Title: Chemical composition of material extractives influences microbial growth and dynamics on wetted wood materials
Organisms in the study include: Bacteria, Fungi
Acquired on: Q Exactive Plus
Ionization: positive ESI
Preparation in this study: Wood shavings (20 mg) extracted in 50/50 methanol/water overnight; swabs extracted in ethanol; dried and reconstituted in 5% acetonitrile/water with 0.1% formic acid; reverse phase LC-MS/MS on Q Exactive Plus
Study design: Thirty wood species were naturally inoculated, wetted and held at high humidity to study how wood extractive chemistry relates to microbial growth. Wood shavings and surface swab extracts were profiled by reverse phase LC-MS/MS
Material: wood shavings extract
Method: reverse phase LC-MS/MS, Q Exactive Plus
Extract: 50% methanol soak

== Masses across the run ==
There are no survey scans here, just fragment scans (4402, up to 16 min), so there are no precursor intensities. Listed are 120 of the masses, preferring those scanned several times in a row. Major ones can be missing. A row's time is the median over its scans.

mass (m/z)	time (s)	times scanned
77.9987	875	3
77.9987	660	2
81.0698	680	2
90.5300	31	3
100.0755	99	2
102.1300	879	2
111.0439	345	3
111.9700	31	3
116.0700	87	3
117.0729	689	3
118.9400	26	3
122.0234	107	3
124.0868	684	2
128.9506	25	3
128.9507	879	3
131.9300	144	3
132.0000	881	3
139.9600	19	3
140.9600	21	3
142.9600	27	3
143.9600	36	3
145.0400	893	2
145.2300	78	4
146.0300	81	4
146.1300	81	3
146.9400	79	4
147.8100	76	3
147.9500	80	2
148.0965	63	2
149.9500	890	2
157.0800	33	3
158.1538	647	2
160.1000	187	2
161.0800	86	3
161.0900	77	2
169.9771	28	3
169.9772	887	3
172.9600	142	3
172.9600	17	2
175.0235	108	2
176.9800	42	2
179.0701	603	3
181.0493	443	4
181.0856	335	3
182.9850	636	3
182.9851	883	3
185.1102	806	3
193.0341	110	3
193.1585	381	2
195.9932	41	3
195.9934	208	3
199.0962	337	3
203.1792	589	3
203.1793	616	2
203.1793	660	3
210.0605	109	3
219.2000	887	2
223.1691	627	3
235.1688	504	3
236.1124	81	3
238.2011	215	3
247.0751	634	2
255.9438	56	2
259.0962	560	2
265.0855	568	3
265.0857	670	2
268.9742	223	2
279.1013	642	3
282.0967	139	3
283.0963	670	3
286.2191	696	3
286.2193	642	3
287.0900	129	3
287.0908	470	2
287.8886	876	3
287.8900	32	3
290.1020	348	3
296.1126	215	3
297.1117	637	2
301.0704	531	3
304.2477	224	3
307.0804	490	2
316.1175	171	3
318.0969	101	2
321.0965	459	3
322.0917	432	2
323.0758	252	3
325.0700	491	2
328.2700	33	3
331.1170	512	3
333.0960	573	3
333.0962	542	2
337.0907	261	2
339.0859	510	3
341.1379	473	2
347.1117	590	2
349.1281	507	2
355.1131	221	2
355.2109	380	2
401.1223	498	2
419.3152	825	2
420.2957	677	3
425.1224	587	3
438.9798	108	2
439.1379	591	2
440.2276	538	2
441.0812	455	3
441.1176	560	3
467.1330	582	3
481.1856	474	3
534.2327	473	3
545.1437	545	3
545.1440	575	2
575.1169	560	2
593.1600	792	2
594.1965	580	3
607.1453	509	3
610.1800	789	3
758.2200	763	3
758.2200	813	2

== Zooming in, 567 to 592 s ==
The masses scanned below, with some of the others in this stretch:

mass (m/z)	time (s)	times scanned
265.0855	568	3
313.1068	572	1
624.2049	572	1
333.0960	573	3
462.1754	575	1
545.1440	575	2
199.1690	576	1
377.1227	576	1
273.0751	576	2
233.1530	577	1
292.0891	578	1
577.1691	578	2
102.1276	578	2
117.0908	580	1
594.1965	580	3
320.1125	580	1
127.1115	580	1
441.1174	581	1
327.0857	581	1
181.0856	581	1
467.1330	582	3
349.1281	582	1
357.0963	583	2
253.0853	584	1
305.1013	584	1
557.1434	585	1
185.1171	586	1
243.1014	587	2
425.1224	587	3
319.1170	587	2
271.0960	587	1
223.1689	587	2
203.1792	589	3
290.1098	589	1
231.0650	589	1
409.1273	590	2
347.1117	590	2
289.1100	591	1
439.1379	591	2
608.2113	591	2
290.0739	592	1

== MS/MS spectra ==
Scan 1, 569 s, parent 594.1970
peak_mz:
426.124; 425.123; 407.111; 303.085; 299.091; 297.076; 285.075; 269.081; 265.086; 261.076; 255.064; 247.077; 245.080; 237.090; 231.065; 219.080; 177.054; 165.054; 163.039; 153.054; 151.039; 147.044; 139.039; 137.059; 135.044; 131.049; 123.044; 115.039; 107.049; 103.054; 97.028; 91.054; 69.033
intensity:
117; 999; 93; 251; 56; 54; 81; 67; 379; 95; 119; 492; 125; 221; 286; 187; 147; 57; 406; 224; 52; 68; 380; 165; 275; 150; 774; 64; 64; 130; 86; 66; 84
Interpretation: C31H32NO11+; most likely C31H28O11 as [M+NH4]+. No structure assigned. (p = 0.94).
Fragment ions:
425.123 C23H21O8+
407.111 C23H19O7+
303.085 C16H15O6+
299.091 C17H15O5+
297.076 C17H13O5+
285.075 C16H13O5+
269.081 C16H13O4+
265.086 C17H13O3+
261.076 C14H13O5+
255.064 C15H11O4+
245.080 C14H13O4+
237.090 C16H13O2+
231.065 C13H11O4+
219.080 C16H11O+
177.054 C10H9O3+
165.054 C9H9O3+
163.039 C9H7O3+
153.054 C8H9O3+
151.039 C8H7O3+
147.044 C9H7O2+
139.039 C7H7O3+
137.059 C8H9O2+
135.044 C8H7O2+
131.049 C9H7O+
123.044 C7H7O2+
115.039 C5H7O3+
107.049 C7H7O+
103.054 C8H7+
97.028 C5H5O2+
91.054 C7H7+
69.033 C4H5O+

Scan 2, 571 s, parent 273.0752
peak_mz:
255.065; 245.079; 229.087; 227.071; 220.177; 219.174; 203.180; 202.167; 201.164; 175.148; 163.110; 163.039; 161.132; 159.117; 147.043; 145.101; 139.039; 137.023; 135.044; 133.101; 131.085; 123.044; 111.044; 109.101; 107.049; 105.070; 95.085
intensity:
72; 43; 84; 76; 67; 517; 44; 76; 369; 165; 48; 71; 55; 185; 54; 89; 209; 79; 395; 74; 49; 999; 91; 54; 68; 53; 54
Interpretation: Composition C15H13O5+; not identified further. (p = 0.99).
Fragment ions:
255.065 C15H11O4+
229.087 C14H13O3+
227.071 C14H11O3+
163.039 C9H7O3+
147.043 C9H7O2+
139.039 C7H7O3+
137.023 C7H5O3+
135.044 C8H7O2+
123.044 C7H7O2+
111.044 C6H7O2+
107.049 C7H7O+
105.070 C8H9+

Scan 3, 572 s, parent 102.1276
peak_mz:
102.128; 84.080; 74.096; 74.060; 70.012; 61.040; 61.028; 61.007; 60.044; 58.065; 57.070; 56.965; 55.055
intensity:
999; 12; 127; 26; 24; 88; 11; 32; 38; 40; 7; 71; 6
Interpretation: [M+H]+ of C6H15N; best candidate, uncertain: Triethylamine, CCN(CC)CC.

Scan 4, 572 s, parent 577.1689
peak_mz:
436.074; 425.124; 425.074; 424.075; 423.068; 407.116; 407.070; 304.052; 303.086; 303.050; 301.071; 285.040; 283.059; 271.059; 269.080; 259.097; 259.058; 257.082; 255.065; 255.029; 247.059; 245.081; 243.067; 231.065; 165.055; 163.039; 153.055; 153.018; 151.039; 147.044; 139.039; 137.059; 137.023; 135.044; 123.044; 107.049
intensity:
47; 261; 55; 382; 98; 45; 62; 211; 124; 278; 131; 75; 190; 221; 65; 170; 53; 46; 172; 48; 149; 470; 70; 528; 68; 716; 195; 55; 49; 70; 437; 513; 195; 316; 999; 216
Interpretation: Elutes with scan 1, and the two masses fit one molecule, C31H28O11, as [M+NH4]+ there and [M+H]+ here. That would make the ion C31H29O11+.
Candidates for C31H28O11 [M+H]+, with the chance of each:
COc1ccc(C2Oc3c(c(O)cc4c3C(c3ccc(O)cc3O)C(O)C(c3ccc(O)c(O)c3)O4)CC2O)cc1O: 38%
other: 62%
Fragment ions:
425.124 C23H21O8+
303.086 C16H15O6+
303.050 C15H11O7+
301.071 C16H13O6+
285.040 C15H9O6+
283.059 C16H11O5+
271.059 C15H11O5+
269.080 C16H13O4+
259.097 C15H15O4+
255.065 C15H11O4+
245.081 C14H13O4+
231.065 C13H11O4+
165.055 C9H9O3+
163.039 C9H7O3+
153.055 C8H9O3+
153.018 C7H5O4+
151.039 C8H7O3+
147.044 C9H7O2+
139.039 C7H7O3+
137.059 C8H9O2+
137.023 C7H5O3+
135.044 C8H7O2+
123.044 C7H7O2+
107.049 C7H7O+

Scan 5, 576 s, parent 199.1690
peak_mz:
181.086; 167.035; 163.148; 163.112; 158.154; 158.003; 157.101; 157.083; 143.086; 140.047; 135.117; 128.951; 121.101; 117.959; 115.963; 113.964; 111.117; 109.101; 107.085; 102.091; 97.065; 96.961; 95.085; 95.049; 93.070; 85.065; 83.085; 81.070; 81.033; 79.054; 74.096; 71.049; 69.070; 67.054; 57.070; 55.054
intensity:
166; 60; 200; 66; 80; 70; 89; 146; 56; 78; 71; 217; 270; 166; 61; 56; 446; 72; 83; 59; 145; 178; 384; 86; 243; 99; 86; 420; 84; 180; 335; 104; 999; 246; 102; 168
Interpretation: C12H23O2+; most likely C12H22O2 as [M+H]+. No structure assigned. (p = 0.95).
Fragment ions:
163.148 C12H19+
135.117 C10H15+
121.101 C9H13+
111.117 C8H15+
109.101 C8H13+
107.085 C8H11+
97.065 C6H9O+
95.085 C7H11+
95.049 C6H7O+
93.070 C7H9+
85.065 C5H9O+
83.085 C6H11+
81.070 C6H9+
81.033 C5H5O+
79.054 C6H7+
71.049 C4H7O+
69.070 C5H9+
67.054 C5H7+
57.070 C4H9+
55.054 C4H7+

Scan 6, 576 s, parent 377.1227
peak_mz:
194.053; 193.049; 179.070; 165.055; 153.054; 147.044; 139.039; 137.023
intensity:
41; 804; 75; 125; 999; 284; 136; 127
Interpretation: C19H21O8+; most likely C19H20O8 as [M+H]+. No structure assigned. (p = 0.96).
Fragment ions:
193.049 C10H9O4+
179.070 C10H11O3+
165.055 C9H9O3+
153.054 C8H9O3+
147.044 C9H7O2+
139.039 C7H7O3+
137.023 C7H5O3+

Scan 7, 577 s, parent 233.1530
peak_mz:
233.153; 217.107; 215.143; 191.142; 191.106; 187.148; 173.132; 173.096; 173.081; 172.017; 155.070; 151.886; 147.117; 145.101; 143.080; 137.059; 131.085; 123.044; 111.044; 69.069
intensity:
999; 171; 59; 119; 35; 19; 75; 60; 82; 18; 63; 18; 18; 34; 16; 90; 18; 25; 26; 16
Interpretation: Composition C15H21O2+; not identified further. (p = 0.99).
Candidates for C15H22O3 [M+H-H2O]+, with the chance of each:
Aerugidiol, CC1=CC(=O)C(=C(C)C)CC2C(C)(O)CCC12O: 5%
CC1(C)CC2C=C(CO)C3(O)C(=O)CC3(C)C2C1: 5%
other: 90%
Fragment ions:
233.153 C15H21O2+ precursor
215.143 C15H19O+
191.142 C13H19O+
191.106 C12H15O2+
187.148 C14H19+
173.132 C13H17+
173.096 C12H13O+
147.117 C11H15+
145.101 C11H13+
137.059 C8H9O2+
131.085 C10H11+
123.044 C7H7O2+
111.044 C6H7O2+
69.069 C5H9+

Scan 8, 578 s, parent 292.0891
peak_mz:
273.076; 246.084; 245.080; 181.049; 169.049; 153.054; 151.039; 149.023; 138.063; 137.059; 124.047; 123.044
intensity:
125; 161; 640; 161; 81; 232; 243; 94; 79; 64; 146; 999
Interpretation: Low-mass fragments fit 169.049 C8H9O4+, 153.054 C8H9O3+, 123.044 C7H7O2+.

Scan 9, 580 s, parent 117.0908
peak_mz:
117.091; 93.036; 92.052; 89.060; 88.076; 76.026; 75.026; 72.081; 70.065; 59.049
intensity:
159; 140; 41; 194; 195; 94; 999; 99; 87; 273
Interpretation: Composition C6H13O2+; not identified further. This scan alone may not settle the call. Some main peaks are unassigned, so the spectrum may be mixed.

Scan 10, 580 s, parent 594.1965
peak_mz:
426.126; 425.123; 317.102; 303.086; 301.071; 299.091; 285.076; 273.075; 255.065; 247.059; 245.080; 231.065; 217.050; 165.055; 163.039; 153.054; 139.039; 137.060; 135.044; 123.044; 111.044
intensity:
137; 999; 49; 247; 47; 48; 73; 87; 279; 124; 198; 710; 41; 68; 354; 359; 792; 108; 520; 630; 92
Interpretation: Tentatively COc1ccc(C2Oc3c(c(O)cc(O)c3C3c4ccc(O)cc4OC(c4ccc(O)c(O)c4)C3O)CC2O)cc1O or a related isomer (C31H28O11, [M+NH4]+). (p = 0.50). Class: Flavonoids.
Fragment ions:
425.123 C23H21O8+
317.102 C17H17O6+
303.086 C16H15O6+
301.071 C16H13O6+
299.091 C17H15O5+
285.076 C16H13O5+
273.075 C15H13O5+
255.065 C15H11O4+
247.059 C13H11O5+
245.080 C14H13O4+
231.065 C13H11O4+
217.050 C12H9O4+
165.055 C9H9O3+
163.039 C9H7O3+
153.054 C8H9O3+
139.039 C7H7O3+
137.060 C8H9O2+
135.044 C8H7O2+
123.044 C7H7O2+
111.044 C6H7O2+

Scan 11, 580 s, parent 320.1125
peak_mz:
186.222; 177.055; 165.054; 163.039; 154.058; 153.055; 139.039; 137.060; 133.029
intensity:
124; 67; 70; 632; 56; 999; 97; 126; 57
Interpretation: C16H18NO6+; most likely C16H14O6 as [M+NH4]+. No structure assigned. (p = 0.79).
Candidates for C16H14O6 [M+NH4]+, with the chance of each:
COc1ccc2c(c1O)OC1c3ccc(O)c(O)c3OCC21: 5%
COc1cc2c(cc1O)C1COc3c(ccc(O)c3O)C1O2: 5%
other: 90%
Fragment ions:
177.055 C10H9O3+
165.054 C9H9O3+
163.039 C9H7O3+
153.055 C8H9O3+
139.039 C7H7O3+
137.060 C8H9O2+
133.029 C8H5O2+

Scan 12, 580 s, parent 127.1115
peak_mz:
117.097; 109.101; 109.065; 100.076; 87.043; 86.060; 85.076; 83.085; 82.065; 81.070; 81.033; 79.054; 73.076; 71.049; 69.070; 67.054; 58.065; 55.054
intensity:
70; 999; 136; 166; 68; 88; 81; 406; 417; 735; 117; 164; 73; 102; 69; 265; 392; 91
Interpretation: C8H15O+; most likely C8H14O as [M+H]+. No structure assigned. (p = 0.93). Class: Organooxygen compounds.
Candidates for C8H14O [M+H]+, with the chance of each:
5-Octenal, CCC=CCCCC=O: 13%
6-methylhept-5-enal, CC(C)=CCCCC=O: 4%
1-Cyclohexylethanone, CC(=O)C1CCCCC1: 3%
other: 80%
Fragment ions:
109.101 C8H13+
83.085 C6H11+
81.070 C6H9+
79.054 C6H7+
71.049 C4H7O+
69.070 C5H9+
67.054 C5H7+
55.054 C4H7+

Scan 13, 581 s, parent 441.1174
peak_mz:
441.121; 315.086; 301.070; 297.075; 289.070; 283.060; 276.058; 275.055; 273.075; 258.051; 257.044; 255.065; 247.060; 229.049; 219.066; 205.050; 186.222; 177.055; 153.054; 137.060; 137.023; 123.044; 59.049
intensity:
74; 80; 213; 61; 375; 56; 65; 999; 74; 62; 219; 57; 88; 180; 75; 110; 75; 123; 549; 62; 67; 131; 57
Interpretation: Composition C23H21O9+; not identified further. (p = 0.99).
Fragment ions:
441.121 C23H21O9+ precursor
315.086 C17H15O6+
301.070 C16H13O6+
297.075 C17H13O5+
289.070 C15H13O6+
283.060 C16H11O5+
275.055 C14H11O6+
273.075 C15H13O5+
257.044 C14H9O5+
255.065 C15H11O4+
247.060 C13H11O5+
229.049 C13H9O4+
219.066 C12H11O4+
205.050 C11H9O4+
177.055 C10H9O3+
153.054 C8H9O3+
137.060 C8H9O2+
137.023 C7H5O3+
123.044 C7H7O2+
59.049 C3H7O+

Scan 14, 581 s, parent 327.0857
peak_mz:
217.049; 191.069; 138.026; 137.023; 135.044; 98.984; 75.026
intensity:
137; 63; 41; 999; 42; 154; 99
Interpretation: C18H15O6+; most likely C18H14O6 as [M+H]+. No structure assigned. (p = 0.96).
Candidates for C18H14O6 [M+H]+, with the chance of each:
COc1c(C(=O)CC(=O)c2ccc(O)c(O)c2)ccc2occc12: 10%
COC(=O)c1cc2cc(CC(=O)c3ccc(O)cc3O)ccc2o1: 3%
other: 87%
Fragment ions:
217.049 C12H9O4+
191.069 C11H11O3+
137.023 C7H5O3+
135.044 C8H7O2+

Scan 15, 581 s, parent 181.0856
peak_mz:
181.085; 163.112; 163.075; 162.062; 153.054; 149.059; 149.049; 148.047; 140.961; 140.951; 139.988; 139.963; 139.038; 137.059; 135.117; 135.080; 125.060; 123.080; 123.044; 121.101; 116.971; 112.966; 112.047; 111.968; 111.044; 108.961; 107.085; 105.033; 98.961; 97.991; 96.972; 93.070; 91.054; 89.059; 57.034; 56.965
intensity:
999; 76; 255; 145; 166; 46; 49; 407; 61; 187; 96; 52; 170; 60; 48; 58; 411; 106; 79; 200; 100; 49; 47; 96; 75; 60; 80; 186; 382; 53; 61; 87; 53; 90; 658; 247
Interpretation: Composition C10H13O3+; not identified further. (p = 1.00).
Candidates, with the chance of each:
CCC(=O)c1ccc(O)c(OC)c1 as [M+H]+: 7%
Guaifenesin, COc1ccccc1OCC(O)CO as [M+H-H2O]+: 5%
2',6'-Dimethoxyacetophenone, COc1cccc(OC)c1C(C)=O as [M+H]+: 4%
other: 84%
Fragment ions:
181.085 C10H13O3+ precursor
163.075 C10H11O2+
153.054 C8H9O3+
149.059 C9H9O2+
139.038 C7H7O3+
137.059 C8H9O2+
135.080 C9H11O+
125.060 C7H9O2+
123.080 C8H11O+
123.044 C7H7O2+
111.044 C6H7O2+
107.085 C8H11+
105.033 C7H5O+
93.070 C7H9+
91.054 C7H7+
89.059 C4H9O2+
57.034 C3H5O+

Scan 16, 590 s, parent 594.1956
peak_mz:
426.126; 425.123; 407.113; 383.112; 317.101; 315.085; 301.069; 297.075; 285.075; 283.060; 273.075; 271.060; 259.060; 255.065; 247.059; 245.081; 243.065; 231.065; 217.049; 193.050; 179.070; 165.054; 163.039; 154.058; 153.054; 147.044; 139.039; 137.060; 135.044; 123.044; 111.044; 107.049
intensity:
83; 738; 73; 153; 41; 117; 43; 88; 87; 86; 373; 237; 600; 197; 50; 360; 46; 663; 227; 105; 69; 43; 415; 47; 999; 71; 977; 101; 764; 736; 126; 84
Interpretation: Tentatively COc1ccc(C2Oc3c(c(O)cc(O)c3C3c4ccc(O)cc4OC(c4ccc(O)c(O)c4)C3O)CC2O)cc1O or a related isomer (C31H28O11, [M+NH4]+). (p = 0.50). Class: Flavonoids.
Fragment ions:
425.123 C23H21O8+
407.113 C23H19O7+
383.112 C21H19O7+
317.101 C17H17O6+
315.085 C17H15O6+
301.069 C16H13O6+
297.075 C17H13O5+
285.075 C16H13O5+
283.060 C16H11O5+
273.075 C15H13O5+
271.060 C15H11O5+
259.060 C14H11O5+
255.065 C15H11O4+
247.059 C13H11O5+
245.081 C14H13O4+
243.065 C14H11O4+
231.065 C13H11O4+
217.049 C12H9O4+
193.050 C10H9O4+
179.070 C10H11O3+
165.054 C9H9O3+
163.039 C9H7O3+
153.054 C8H9O3+
147.044 C9H7O2+
139.039 C7H7O3+
137.060 C8H9O2+
135.044 C8H7O2+
123.044 C7H7O2+
111.044 C6H7O2+
107.049 C7H7O+

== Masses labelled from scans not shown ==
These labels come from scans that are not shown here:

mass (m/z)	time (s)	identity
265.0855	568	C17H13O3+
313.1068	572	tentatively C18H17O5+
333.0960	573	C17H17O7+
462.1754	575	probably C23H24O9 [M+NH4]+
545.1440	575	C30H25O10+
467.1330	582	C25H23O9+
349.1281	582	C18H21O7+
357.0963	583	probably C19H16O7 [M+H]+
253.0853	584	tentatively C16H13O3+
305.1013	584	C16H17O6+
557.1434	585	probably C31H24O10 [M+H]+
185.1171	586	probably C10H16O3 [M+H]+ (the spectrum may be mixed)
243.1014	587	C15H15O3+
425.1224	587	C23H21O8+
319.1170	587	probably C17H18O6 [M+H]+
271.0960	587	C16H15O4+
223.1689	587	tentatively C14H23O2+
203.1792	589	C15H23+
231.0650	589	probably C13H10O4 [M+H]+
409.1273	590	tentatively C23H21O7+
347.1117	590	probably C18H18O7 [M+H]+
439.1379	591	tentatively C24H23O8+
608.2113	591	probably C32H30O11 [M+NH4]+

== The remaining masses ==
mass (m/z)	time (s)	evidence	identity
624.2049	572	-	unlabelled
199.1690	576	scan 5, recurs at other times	probably C12H22O2 [M+H]+ (perhaps background, or a peak's tail)
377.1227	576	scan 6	probably C19H20O8 [M+H]+
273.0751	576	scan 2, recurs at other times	C15H13O5+ (perhaps background, or a peak's tail)
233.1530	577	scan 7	C15H21O2+
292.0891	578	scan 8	unlabelled
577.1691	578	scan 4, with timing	probably [M+H]+ of the molecule that gives 594.1965 (C31H28O11)
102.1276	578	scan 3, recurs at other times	tentatively Triethylamine, C6H15N [M+H]+, usually a lab contaminant (perhaps background, or a peak's tail)
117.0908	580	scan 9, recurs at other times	probably C6H13O2+ (the spectrum may be mixed) (perhaps background, or a peak's tail)
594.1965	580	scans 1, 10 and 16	tentatively COc1ccc(C2Oc3c(c(O)cc(O)c3C3c4ccc(O)cc4OC(c4ccc(O)c(O)c4)C3O)CC2O)cc1O or an isomer, C31H28O11 [M+NH4]+
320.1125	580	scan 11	probably C16H14O6 [M+NH4]+
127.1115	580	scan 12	probably C8H14O [M+H]+
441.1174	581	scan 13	C23H21O9+
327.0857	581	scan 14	probably C18H14O6 [M+H]+
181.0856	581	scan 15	C10H13O3+
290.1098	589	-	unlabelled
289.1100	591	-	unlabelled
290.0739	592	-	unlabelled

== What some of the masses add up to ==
- At 580 s, 2 masses probably come from one molecule, tentatively COc1ccc(C2Oc3c(c(O)cc(O)c3C3c4ccc(O)cc4OC(c4ccc(O)c(O)c4)C3O)CC2O)cc1O or an isomer (C31H28O11): 594.1965 [M+NH4]+ and 577.1691 [M+H]+.